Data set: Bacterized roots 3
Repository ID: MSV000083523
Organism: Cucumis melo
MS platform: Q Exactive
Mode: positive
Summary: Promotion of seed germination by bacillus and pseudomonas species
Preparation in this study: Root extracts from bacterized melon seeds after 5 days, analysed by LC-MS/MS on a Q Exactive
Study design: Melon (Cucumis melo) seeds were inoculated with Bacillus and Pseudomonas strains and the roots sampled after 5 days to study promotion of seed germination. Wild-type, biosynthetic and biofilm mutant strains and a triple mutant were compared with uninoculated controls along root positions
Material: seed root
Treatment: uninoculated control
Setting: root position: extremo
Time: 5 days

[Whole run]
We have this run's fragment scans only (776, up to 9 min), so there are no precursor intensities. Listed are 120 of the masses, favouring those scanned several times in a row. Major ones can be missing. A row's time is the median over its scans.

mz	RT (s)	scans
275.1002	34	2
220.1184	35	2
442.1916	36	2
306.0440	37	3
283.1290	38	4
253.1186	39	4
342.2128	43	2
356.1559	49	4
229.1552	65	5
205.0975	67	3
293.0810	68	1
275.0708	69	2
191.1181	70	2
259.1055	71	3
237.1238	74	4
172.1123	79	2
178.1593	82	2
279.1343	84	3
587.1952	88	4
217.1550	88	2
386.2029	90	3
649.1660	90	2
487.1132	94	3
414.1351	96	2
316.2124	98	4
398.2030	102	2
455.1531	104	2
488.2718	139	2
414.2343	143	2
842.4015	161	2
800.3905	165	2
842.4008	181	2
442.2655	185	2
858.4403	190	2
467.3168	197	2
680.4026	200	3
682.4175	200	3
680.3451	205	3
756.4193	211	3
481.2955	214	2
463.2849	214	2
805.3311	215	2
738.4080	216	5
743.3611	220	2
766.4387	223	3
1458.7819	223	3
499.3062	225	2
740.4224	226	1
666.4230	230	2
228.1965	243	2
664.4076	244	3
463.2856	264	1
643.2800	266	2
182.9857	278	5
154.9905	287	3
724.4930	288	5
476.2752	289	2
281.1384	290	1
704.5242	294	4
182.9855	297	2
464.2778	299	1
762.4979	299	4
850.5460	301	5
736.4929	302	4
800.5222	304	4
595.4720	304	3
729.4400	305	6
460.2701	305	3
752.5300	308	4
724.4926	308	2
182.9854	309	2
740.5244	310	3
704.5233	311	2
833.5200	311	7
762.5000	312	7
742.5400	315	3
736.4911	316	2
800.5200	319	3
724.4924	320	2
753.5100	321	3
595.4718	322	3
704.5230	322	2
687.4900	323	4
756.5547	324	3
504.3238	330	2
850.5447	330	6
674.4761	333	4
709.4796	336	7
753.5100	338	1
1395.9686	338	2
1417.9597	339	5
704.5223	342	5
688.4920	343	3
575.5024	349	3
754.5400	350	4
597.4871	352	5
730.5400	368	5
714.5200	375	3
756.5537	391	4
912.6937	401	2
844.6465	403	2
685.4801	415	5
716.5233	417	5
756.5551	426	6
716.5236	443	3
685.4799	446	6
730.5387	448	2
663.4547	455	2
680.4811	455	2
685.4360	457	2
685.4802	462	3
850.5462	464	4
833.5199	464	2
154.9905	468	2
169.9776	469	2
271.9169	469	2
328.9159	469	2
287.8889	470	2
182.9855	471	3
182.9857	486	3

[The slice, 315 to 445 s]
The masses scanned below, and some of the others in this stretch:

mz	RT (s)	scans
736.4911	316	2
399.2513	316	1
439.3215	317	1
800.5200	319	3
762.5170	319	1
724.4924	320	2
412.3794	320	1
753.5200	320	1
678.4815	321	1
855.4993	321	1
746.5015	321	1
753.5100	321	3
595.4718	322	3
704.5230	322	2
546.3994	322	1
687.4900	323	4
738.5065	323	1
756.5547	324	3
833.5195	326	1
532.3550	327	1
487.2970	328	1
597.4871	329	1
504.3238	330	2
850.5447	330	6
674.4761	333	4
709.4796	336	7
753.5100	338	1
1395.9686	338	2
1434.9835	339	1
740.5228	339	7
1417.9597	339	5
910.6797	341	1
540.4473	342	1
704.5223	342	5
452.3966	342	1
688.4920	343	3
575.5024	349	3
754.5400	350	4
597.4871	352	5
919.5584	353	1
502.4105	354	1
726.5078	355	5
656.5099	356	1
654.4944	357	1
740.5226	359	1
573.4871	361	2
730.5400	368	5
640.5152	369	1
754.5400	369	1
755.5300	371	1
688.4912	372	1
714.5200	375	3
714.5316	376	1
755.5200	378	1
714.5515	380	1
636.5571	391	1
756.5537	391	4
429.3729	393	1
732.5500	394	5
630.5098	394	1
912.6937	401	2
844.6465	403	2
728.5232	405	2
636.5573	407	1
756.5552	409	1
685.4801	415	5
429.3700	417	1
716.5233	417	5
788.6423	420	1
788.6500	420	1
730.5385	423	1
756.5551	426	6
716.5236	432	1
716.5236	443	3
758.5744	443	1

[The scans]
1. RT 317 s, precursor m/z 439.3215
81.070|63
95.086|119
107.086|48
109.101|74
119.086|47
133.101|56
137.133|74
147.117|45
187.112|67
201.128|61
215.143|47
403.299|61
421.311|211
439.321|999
Ion formula C29H43O3+; adduct and structure open.
Peaks:
- m/z 81.070 C6H9+
- m/z 95.086 C7H11+
- m/z 107.086 C8H11+
- m/z 109.101 C8H13+
- m/z 119.086 C9H11+
- m/z 133.101 C10H13+
- m/z 137.133 C10H17+
- m/z 147.117 C11H15+
- m/z 187.112 C13H15O+
- m/z 201.128 C14H17O+
- m/z 215.143 C15H19O+
- m/z 403.299 C29H39O+ loss of 2 H2O
- m/z 421.311 C29H41O2+ loss of H2O
- m/z 439.321 C29H43O3+ (precursor)

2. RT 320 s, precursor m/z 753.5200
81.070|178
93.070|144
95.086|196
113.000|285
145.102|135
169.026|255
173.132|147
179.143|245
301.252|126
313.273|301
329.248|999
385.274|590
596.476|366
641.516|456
Tentative composition C41H74N2O8P+. This ion alone may not settle the call.
Peaks:
- m/z 81.070 C6H9+
- m/z 93.070 C7H9+
- m/z 95.086 C7H11+
- m/z 113.000 CH6O4P+
- m/z 145.102 C11H13+
- m/z 169.026 C4H10O5P+
- m/z 173.132 C13H17+
- m/z 179.143 C12H19O+
- m/z 301.252 C21H33O+
- m/z 313.273 C19H37O3+
- m/z 329.248 C22H33O2+
- m/z 385.274 C25H37O3+

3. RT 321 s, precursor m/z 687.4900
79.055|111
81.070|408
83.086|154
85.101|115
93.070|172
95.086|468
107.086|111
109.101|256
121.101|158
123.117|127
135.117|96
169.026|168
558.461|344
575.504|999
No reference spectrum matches. No confident formula. Low-mass fragments fit 135.117 C10H15+, 123.117 C9H15+, 121.101 C9H13+, 109.101 C8H13+, 107.086 C8H11+, 95.086 C7H11+, 93.070 C7H9+, 85.101 C6H13+, 83.086 C6H11+, 81.070 C6H9+, 79.055 C6H7+.

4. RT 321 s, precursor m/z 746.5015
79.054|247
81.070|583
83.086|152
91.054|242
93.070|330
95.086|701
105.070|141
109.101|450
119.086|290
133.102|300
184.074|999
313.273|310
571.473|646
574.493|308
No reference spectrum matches. No confident formula. Low-mass fragments fit 133.102 C10H13+, 119.086 C9H11+, 109.101 C8H13+, 105.070 C8H9+, 95.086 C7H11+, 93.070 C7H9+, 91.054 C7H7+, 83.086 C6H11+, 81.070 C6H9+, 79.054 C6H7+.

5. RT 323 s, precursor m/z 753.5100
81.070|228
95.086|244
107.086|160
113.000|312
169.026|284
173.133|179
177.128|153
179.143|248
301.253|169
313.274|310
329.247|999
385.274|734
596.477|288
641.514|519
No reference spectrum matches. Ranked ion formulas (unconfirmed): C42H74O9P+ 0.09. Low-mass fragments fit 173.133 C13H17+, 107.086 C8H11+, 95.086 C7H11+, 81.070 C6H9+.

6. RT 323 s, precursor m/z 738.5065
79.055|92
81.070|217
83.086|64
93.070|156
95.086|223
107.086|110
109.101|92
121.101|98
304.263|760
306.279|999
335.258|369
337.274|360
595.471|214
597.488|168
C41H73NO8P+; most likely C41H72NO8P as [M+H]+. No structure assigned. Class: Glycerophospholipids.
Peaks:
- m/z 79.055 C6H7+
- m/z 81.070 C6H9+
- m/z 83.086 C6H11+
- m/z 93.070 C7H9+
- m/z 95.086 C7H11+
- m/z 107.086 C8H11+
- m/z 109.101 C8H13+
- m/z 121.101 C9H13+
- m/z 304.263 C20H34NO+
- m/z 306.279 C20H36NO+
- m/z 335.258 C21H35O3+
- m/z 337.274 C21H37O3+
- m/z 597.488 C39H65O4+

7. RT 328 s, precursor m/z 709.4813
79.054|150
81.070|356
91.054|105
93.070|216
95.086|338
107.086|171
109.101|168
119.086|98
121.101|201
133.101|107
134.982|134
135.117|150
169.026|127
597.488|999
[M+H]+ of C40H69O8P; a weak lead is CCC=CCC=CCC=CCCCCCCCC(=O)OC(COC(=O)CCCCCCCC=CCC=CCCCCC)COP(=O)(O)OC or something close to it. Class: Glycerophospholipids.
Peaks:
- m/z 79.054 C6H7+
- m/z 81.070 C6H9+
- m/z 91.054 C7H7+
- m/z 93.070 C7H9+
- m/z 95.086 C7H11+
- m/z 107.086 C8H11+
- m/z 109.101 C8H13+
- m/z 119.086 C9H11+
- m/z 121.101 C9H13+
- m/z 133.101 C10H13+
- m/z 135.117 C10H15+
- m/z 169.026 C4H10O5P+
- m/z 597.488 C39H65O4+

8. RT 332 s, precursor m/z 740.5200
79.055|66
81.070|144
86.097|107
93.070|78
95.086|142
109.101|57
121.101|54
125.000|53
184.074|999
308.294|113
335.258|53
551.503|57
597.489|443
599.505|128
Ion formula C41H75NO8P+; adduct and structure open. Class: Glycerophospholipids.
Peaks:
- m/z 79.055 C6H7+
- m/z 81.070 C6H9+
- m/z 86.097 C5H12N+
- m/z 93.070 C7H9+
- m/z 95.086 C7H11+
- m/z 109.101 C8H13+
- m/z 121.101 C9H13+
- m/z 125.000 C2H6O4P+
- m/z 184.074 C5H15NO4P+
- m/z 308.294 C20H38NO+
- m/z 335.258 C21H35O3+
- m/z 551.503 C35H67O4+
- m/z 597.489 C39H65O4+
- m/z 599.505 C39H67O4+

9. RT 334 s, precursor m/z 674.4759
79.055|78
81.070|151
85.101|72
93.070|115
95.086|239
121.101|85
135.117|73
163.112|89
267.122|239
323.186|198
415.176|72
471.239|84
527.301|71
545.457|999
Tentative composition C36H69NO8P+. A better scan would help confirm this.
Peaks:
- m/z 79.055 C6H7+
- m/z 81.070 C6H9+
- m/z 85.101 C6H13+
- m/z 93.070 C7H9+
- m/z 95.086 C7H11+
- m/z 121.101 C9H13+
- m/z 135.117 C10H15+
- m/z 163.112 C11H15O+
- m/z 267.122 C14H19O5+
- m/z 323.186 C18H27O5+
- m/z 545.457 C35H61O4+

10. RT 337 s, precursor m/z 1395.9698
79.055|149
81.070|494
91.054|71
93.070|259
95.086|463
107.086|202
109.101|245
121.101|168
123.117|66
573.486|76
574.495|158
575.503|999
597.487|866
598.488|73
Ion formula C76H142NaO16P2+; adduct and structure open. This ion alone may not settle the call. Some main peaks are unassigned, so the spectrum may be mixed.

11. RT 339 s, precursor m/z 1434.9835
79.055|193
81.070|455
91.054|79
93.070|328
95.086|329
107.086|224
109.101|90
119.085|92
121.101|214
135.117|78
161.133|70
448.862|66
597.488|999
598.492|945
Comes out with scan 7, and together they fit one molecule, C40H69O8P, as [M+H]+ there and [2M+NH4]+ here. The ion is then C80H142NO16P2+.

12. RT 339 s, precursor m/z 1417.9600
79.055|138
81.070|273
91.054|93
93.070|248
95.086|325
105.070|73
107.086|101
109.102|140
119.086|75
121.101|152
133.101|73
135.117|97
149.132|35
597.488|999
C80H139O16P2+; most likely C40H69O8P as [2M+H]+. No structure assigned. This ion alone may not settle the call.
Peaks:
- m/z 79.055 C6H7+
- m/z 81.070 C6H9+
- m/z 91.054 C7H7+
- m/z 93.070 C7H9+
- m/z 95.086 C7H11+
- m/z 105.070 C8H9+
- m/z 107.086 C8H11+
- m/z 109.102 C8H13+
- m/z 119.086 C9H11+
- m/z 121.101 C9H13+
- m/z 133.101 C10H13+
- m/z 135.117 C10H15+

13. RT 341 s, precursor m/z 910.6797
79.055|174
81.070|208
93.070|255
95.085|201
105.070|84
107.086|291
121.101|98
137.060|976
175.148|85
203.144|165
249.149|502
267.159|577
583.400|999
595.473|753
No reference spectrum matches. No confident formula. Low-mass fragments fit 121.101 C9H13+, 107.086 C8H11+, 105.070 C8H9+, 95.085 C7H11+, 93.070 C7H9+, 81.070 C6H9+, 79.055 C6H7+.

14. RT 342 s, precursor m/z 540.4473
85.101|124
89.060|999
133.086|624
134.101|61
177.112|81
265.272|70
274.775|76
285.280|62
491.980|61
C28H62NO8+; most likely C28H58O8 as [M+NH4]+. No structure assigned. Class: Organooxygen compounds.
Peaks:
- m/z 85.101 C6H13+
- m/z 285.280 C18H37O2+
Possible structures for C28H58O8 [M+NH4]+ (probability):
- CCCCCCCCCCCCCCOCCOCCOCCOCCOCCOCCOCCO, p=0.52
- not listed, p=0.48

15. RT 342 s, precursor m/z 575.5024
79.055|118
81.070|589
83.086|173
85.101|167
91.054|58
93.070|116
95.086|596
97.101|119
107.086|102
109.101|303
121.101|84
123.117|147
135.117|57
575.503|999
Tentative composition C37H67O4+. This spectrum alone may not be enough to confirm it.
Peaks:
- m/z 79.055 C6H7+
- m/z 81.070 C6H9+
- m/z 83.086 C6H11+
- m/z 85.101 C6H13+
- m/z 91.054 C7H7+
- m/z 93.070 C7H9+
- m/z 95.086 C7H11+
- m/z 97.101 C7H13+
- m/z 107.086 C8H11+
- m/z 109.101 C8H13+
- m/z 121.101 C9H13+
- m/z 123.117 C9H15+
- m/z 135.117 C10H15+
- m/z 575.503 C37H67O4+ (precursor)

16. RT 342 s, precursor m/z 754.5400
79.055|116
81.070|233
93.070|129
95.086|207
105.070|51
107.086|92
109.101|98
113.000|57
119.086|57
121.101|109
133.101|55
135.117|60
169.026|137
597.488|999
Probably PA 39:5, C42H73O8P, as [M+NH4]+.
Peaks:
- m/z 79.055 C6H7+
- m/z 81.070 C6H9+
- m/z 93.070 C7H9+
- m/z 95.086 C7H11+
- m/z 105.070 C8H9+
- m/z 107.086 C8H11+
- m/z 109.101 C8H13+
- m/z 113.000 CH6O4P+
- m/z 119.086 C9H11+
- m/z 121.101 C9H13+
- m/z 133.101 C10H13+
- m/z 135.117 C10H15+
- m/z 169.026 C4H10O5P+

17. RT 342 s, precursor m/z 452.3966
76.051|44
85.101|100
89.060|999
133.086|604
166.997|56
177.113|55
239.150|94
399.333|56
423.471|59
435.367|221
Likely CCCCCCCCCCCCCCOCCOCCOCCOCCOCCO or a close isomer (C24H50O6, [M+NH4]+). Class: Organooxygen compounds.
Peaks:
- m/z 85.101 C6H13+
- m/z 239.150 C10H23O6+

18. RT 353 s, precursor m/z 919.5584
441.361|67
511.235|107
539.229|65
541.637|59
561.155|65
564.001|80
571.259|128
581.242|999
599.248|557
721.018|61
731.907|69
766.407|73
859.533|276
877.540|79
Tentative composition C55H75N4O8+.
Peaks:
- m/z 539.229 C31H31N4O5+
- m/z 571.259 C37H35N2O4+
- m/z 766.407 C45H56N3O8+
- m/z 877.540 C54H73N2O8+ loss of CH2N2

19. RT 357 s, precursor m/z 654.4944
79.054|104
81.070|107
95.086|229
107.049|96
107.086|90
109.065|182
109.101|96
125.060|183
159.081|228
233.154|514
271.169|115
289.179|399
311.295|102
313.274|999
C37H68NO8+; most likely C37H64O8 as [M+NH4]+. No structure assigned.
Peaks:
- m/z 79.054 C6H7+
- m/z 81.070 C6H9+
- m/z 95.086 C7H11+
- m/z 107.049 C7H7O+
- m/z 107.086 C8H11+
- m/z 109.065 C7H9O+
- m/z 109.101 C8H13+
- m/z 125.060 C7H9O2+
- m/z 159.081 C11H11O+
- m/z 233.154 C15H21O2+
- m/z 271.169 C18H23O2+
- m/z 289.179 C18H25O3+
- m/z 311.295 C20H39O2+
- m/z 313.274 C19H37O3+

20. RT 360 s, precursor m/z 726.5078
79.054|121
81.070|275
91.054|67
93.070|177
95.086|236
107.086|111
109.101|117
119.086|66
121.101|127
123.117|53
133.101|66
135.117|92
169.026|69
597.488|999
[M+NH4]+ of C40H69O8P; a weak lead is CCC=CCC=CCC=CCCCCCCCC(=O)OC(COC(=O)CCCCCCCC=CCC=CCCCCC)COP(=O)(O)OC or something close to it. Class: Glycerophospholipids.
Peaks:
- m/z 79.054 C6H7+
- m/z 81.070 C6H9+
- m/z 91.054 C7H7+
- m/z 93.070 C7H9+
- m/z 95.086 C7H11+
- m/z 107.086 C8H11+
- m/z 109.101 C8H13+
- m/z 119.086 C9H11+
- m/z 121.101 C9H13+
- m/z 123.117 C9H15+
- m/z 133.101 C10H13+
- m/z 135.117 C10H15+
- m/z 169.026 C4H10O5P+

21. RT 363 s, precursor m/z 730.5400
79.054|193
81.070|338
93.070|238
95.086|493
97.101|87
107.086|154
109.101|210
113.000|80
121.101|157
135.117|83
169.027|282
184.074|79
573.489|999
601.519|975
Tentative composition C40H77NO8P+.
Peaks:
- m/z 79.054 C6H7+
- m/z 81.070 C6H9+
- m/z 93.070 C7H9+
- m/z 95.086 C7H11+
- m/z 97.101 C7H13+
- m/z 107.086 C8H11+
- m/z 109.101 C8H13+
- m/z 113.000 CH6O4P+
- m/z 121.101 C9H13+
- m/z 135.117 C10H15+
- m/z 169.027 C4H10O5P+
- m/z 184.074 C5H15NO4P+
- m/z 573.489 C37H65O4+
- m/z 601.519 C39H69O4+

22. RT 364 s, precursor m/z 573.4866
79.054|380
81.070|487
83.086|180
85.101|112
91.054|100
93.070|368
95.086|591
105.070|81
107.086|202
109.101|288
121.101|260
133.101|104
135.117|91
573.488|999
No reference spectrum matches. Ranked ion formulas (unconfirmed): C37H65O4+ 0.41. Low-mass fragments fit 135.117 C10H15+, 133.101 C10H13+, 121.101 C9H13+, 109.101 C8H13+, 107.086 C8H11+, 105.070 C8H9+, 95.086 C7H11+, 93.070 C7H9+, 91.054 C7H7+, 85.101 C6H13+, 83.086 C6H11+, 81.070 C6H9+, 79.054 C6H7+.

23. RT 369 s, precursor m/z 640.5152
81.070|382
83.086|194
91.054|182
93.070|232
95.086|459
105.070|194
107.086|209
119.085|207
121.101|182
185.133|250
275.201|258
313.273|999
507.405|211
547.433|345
Tentative composition C37H70NO7+.
Peaks:
- m/z 81.070 C6H9+
- m/z 83.086 C6H11+
- m/z 91.054 C7H7+
- m/z 93.070 C7H9+
- m/z 95.086 C7H11+
- m/z 105.070 C8H9+
- m/z 107.086 C8H11+
- m/z 119.085 C9H11+
- m/z 121.101 C9H13+
- m/z 185.133 C14H17+
- m/z 275.201 C18H27O2+
- m/z 313.273 C19H37O3+
- m/z 507.405 C31H55O5+

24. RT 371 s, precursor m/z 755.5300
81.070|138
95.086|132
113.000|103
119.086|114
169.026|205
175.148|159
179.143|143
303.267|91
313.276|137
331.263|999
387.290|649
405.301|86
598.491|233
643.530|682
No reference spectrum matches. No confident formula. Low-mass fragments fit 119.086 C9H11+, 95.086 C7H11+, 81.070 C6H9+.

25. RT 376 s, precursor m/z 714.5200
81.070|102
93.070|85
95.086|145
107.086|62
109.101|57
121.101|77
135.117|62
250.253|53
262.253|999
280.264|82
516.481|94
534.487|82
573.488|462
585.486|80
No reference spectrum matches. No confident formula. Low-mass fragments fit 135.117 C10H15+, 121.101 C9H13+, 109.101 C8H13+, 107.086 C8H11+, 95.086 C7H11+, 93.070 C7H9+, 81.070 C6H9+.

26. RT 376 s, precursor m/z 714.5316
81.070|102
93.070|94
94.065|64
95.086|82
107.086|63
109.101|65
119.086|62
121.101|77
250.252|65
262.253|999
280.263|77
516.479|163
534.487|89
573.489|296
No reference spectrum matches. Ranked ion formulas (unconfirmed): C43H72NO7+ 0.81. If right, neutral C43H71NO7, [M+H]+. If C43H72NO7+: peaks explained: 573.489 C37H65O4+, 534.487 C34H64NO3+, 516.479 C34H62NO2+, 280.263 C18H34NO+, 262.253 C18H32N+, 250.252 C17H32N+, 121.101 C9H13+, 119.086 C9H11+, 109.101 C8H13+, 107.086 C8H11+, 95.086 C7H11+, 94.065 C6H8N+, 93.070 C7H9+, 81.070 C6H9+.

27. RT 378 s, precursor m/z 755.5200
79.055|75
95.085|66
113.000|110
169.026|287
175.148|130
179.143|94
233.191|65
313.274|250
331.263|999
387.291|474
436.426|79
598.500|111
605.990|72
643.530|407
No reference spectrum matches. No confident formula. Low-mass fragments fit 95.085 C7H11+, 79.055 C6H7+.

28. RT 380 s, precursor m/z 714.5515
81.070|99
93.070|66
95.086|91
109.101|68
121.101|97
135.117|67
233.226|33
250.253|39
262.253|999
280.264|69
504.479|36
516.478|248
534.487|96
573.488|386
A weak lead: HexCer 34:2;O3, C40H75NO9, [M+H]+.
Peaks:
- m/z 81.070 C6H9+
- m/z 93.070 C7H9+
- m/z 95.086 C7H11+
- m/z 109.101 C8H13+
- m/z 121.101 C9H13+
- m/z 135.117 C10H15+
- m/z 262.253 C18H32N+
- m/z 280.264 C18H34NO+
- m/z 516.478 C34H62NO2+
- m/z 534.487 C34H64NO3+
- m/z 573.488 C37H65O4+

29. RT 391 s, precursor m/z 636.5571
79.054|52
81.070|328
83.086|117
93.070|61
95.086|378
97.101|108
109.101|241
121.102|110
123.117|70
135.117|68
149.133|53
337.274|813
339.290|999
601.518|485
Fragments are those of a diacylglycerol. Mass fits DG 18:1_18:2, C39H70O5, as [M+NH4]+. Double-bond positions are not determined.
Peaks:
- m/z 79.054 C6H7+
- m/z 81.070 C6H9+
- m/z 83.086 C6H11+
- m/z 93.070 C7H9+
- m/z 95.086 C7H11+
- m/z 97.101 C7H13+
- m/z 109.101 C8H13+
- m/z 121.102 C9H13+
- m/z 123.117 C9H15+
- m/z 135.117 C10H15+
- m/z 149.133 C11H17+
- m/z 337.274 C21H37O3+
- m/z 339.290 C21H39O3+
- m/z 601.518 C39H69O4+ loss of H2O + NH3

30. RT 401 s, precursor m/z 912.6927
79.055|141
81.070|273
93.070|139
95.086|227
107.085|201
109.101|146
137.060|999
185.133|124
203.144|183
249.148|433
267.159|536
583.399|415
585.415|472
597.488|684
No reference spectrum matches. No confident formula. Low-mass fragments fit 109.101 C8H13+, 107.085 C8H11+, 95.086 C7H11+, 93.070 C7H9+, 81.070 C6H9+, 79.055 C6H7+.

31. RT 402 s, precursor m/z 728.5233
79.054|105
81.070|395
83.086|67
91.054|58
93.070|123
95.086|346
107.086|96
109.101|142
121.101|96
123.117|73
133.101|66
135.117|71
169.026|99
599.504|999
Tentative composition C40H75NO8P+. Class: Glycerophospholipids.
Peaks:
- m/z 79.054 C6H7+
- m/z 81.070 C6H9+
- m/z 83.086 C6H11+
- m/z 91.054 C7H7+
- m/z 93.070 C7H9+
- m/z 95.086 C7H11+
- m/z 107.086 C8H11+
- m/z 109.101 C8H13+
- m/z 121.101 C9H13+
- m/z 123.117 C9H15+
- m/z 133.101 C10H13+
- m/z 135.117 C10H15+
- m/z 169.026 C4H10O5P+
- m/z 599.504 C39H67O4+

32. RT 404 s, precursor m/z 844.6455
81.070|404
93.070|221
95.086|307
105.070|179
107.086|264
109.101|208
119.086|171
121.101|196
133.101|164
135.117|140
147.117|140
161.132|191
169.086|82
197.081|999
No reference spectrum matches. No confident formula. Low-mass fragments fit 161.132 C12H17+, 147.117 C11H15+, 135.117 C10H15+, 133.101 C10H13+, 121.101 C9H13+, 119.086 C9H11+, 109.101 C8H13+, 107.086 C8H11+, 105.070 C8H9+, 95.086 C7H11+, 93.070 C7H9+, 81.070 C6H9+.

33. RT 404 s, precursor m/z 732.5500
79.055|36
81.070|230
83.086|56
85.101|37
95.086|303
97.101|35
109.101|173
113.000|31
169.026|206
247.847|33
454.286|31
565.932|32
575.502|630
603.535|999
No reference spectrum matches. No confident formula. Low-mass fragments fit 109.101 C8H13+, 95.086 C7H11+, 83.086 C6H11+, 81.070 C6H9+.

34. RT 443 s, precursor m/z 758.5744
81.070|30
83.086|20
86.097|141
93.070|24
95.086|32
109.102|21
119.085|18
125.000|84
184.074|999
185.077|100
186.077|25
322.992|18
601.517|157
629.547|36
Lipid PC 34:2 (C42H80NO8P, [M+H]+); chains and positions are not fixed.
Peaks:
- m/z 86.097 C5H12N+
- m/z 125.000 C2H6O4P+
- m/z 184.074 C5H15NO4P+

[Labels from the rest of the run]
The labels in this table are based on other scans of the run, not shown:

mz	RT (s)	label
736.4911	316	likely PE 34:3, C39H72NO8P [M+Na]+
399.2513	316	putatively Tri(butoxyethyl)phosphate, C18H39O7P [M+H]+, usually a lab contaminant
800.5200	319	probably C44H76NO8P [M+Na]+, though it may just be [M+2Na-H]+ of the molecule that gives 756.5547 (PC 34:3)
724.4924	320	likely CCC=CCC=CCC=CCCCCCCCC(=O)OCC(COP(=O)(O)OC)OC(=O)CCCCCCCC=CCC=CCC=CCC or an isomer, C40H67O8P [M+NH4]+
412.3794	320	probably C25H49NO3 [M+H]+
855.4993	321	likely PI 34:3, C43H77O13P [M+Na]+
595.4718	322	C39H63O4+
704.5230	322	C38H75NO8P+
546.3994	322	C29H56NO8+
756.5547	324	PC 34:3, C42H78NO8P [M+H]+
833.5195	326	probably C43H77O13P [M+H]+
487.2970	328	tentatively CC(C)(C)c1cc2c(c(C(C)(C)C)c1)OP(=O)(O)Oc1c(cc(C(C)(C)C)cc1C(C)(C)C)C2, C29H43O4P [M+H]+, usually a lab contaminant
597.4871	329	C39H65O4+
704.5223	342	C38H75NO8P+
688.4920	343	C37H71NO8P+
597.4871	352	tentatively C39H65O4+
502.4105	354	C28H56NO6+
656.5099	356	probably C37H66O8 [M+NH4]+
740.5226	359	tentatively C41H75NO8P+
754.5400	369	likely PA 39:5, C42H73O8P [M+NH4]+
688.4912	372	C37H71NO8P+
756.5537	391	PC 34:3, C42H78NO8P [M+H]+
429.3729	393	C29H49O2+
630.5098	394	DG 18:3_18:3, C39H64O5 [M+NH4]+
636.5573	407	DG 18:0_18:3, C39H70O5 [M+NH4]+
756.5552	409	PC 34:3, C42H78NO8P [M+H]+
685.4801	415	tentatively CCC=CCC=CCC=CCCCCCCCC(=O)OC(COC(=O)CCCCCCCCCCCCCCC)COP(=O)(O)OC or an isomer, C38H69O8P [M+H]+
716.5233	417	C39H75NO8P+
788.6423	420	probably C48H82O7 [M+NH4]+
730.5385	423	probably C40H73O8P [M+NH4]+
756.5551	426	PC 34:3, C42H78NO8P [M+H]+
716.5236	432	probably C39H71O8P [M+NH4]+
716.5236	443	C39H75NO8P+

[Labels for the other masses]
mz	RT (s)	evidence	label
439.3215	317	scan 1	C29H43O3+
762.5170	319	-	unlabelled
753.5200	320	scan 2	tentatively C41H74N2O8P+
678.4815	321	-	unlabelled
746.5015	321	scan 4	unlabelled
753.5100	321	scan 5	unlabelled
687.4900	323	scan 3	unlabelled
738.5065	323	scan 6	probably C41H72NO8P [M+H]+
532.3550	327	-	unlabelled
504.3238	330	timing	probably [M+NH4]+ of the molecule that gives 487.2970 (C29H43O4P), usually a lab contaminant
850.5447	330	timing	probably [M+NH4]+ of the molecule that gives 833.5195 (C43H77O13P)
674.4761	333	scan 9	tentatively C36H69NO8P+
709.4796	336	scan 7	tentatively CCC=CCC=CCC=CCCCCCCCC(=O)OC(COC(=O)CCCCCCCC=CCC=CCCCCC)COP(=O)(O)OC or an isomer, C40H69O8P [M+H]+
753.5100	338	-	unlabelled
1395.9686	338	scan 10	probably C76H142NaO16P2+ (the spectrum may be mixed)
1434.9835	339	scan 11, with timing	probably [2M+NH4]+ of the molecule that gives 709.4796 (C40H69O8P)
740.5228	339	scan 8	C41H75NO8P+
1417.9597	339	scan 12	probably C40H69O8P [2M+H]+
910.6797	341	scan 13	unlabelled
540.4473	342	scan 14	probably C28H58O8 [M+NH4]+
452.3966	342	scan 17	likely CCCCCCCCCCCCCCOCCOCCOCCOCCOCCO or an isomer, C24H50O6 [M+NH4]+, usually a lab contaminant
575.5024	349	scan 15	tentatively C37H67O4+
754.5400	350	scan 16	likely PA 39:5, C42H73O8P [M+NH4]+
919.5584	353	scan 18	tentatively C55H75N4O8+
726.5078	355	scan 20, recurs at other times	tentatively CCC=CCC=CCC=CCCCCCCCC(=O)OC(COC(=O)CCCCCCCC=CCC=CCCCCC)COP(=O)(O)OC or an isomer, C40H69O8P [M+NH4]+ (perhaps background, or a peak's tail)
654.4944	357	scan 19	probably C37H64O8 [M+NH4]+
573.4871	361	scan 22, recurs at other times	unlabelled (perhaps background, or a peak's tail)
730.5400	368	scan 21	tentatively C40H77NO8P+
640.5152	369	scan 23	tentatively C37H70NO7+
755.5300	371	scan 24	unlabelled
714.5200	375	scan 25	unlabelled
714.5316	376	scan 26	unlabelled
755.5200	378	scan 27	unlabelled
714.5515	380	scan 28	tentatively HexCer 34:2;O3, C40H75NO9 [M+H]+
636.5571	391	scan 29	DG 18:1_18:2, C39H70O5 [M+NH4]+
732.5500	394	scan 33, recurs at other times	unlabelled (perhaps background, or a peak's tail)
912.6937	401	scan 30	unlabelled
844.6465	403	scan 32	unlabelled
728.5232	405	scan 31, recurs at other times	tentatively C40H75NO8P+ (perhaps background, or a peak's tail)
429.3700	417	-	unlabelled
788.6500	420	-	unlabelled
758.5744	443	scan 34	PC 34:2, C42H80NO8P [M+H]+

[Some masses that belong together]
- At 326 s, 2 masses probably come from one molecule, C43H77O13P: 833.5195 [M+H]+ and 850.5447 [M+NH4]+.
- At 328 s, 2 masses probably come from one molecule, tentatively CC(C)(C)c1cc2c(c(C(C)(C)C)c1)OP(=O)(O)Oc1c(cc(C(C)(C)C)cc1C(C)(C)C)C2 (C29H43O4P), usually a lab contaminant: 487.2970 [M+H]+ and 504.3238 [M+NH4]+.
- At 336 s, 2 masses probably come from one molecule, tentatively CCC=CCC=CCC=CCCCCCCCC(=O)OC(COC(=O)CCCCCCCC=CCC=CCCCCC)COP(=O)(O)OC or an isomer (C40H69O8P): 709.4796 [M+H]+ and 1434.9835 [2M+NH4]+.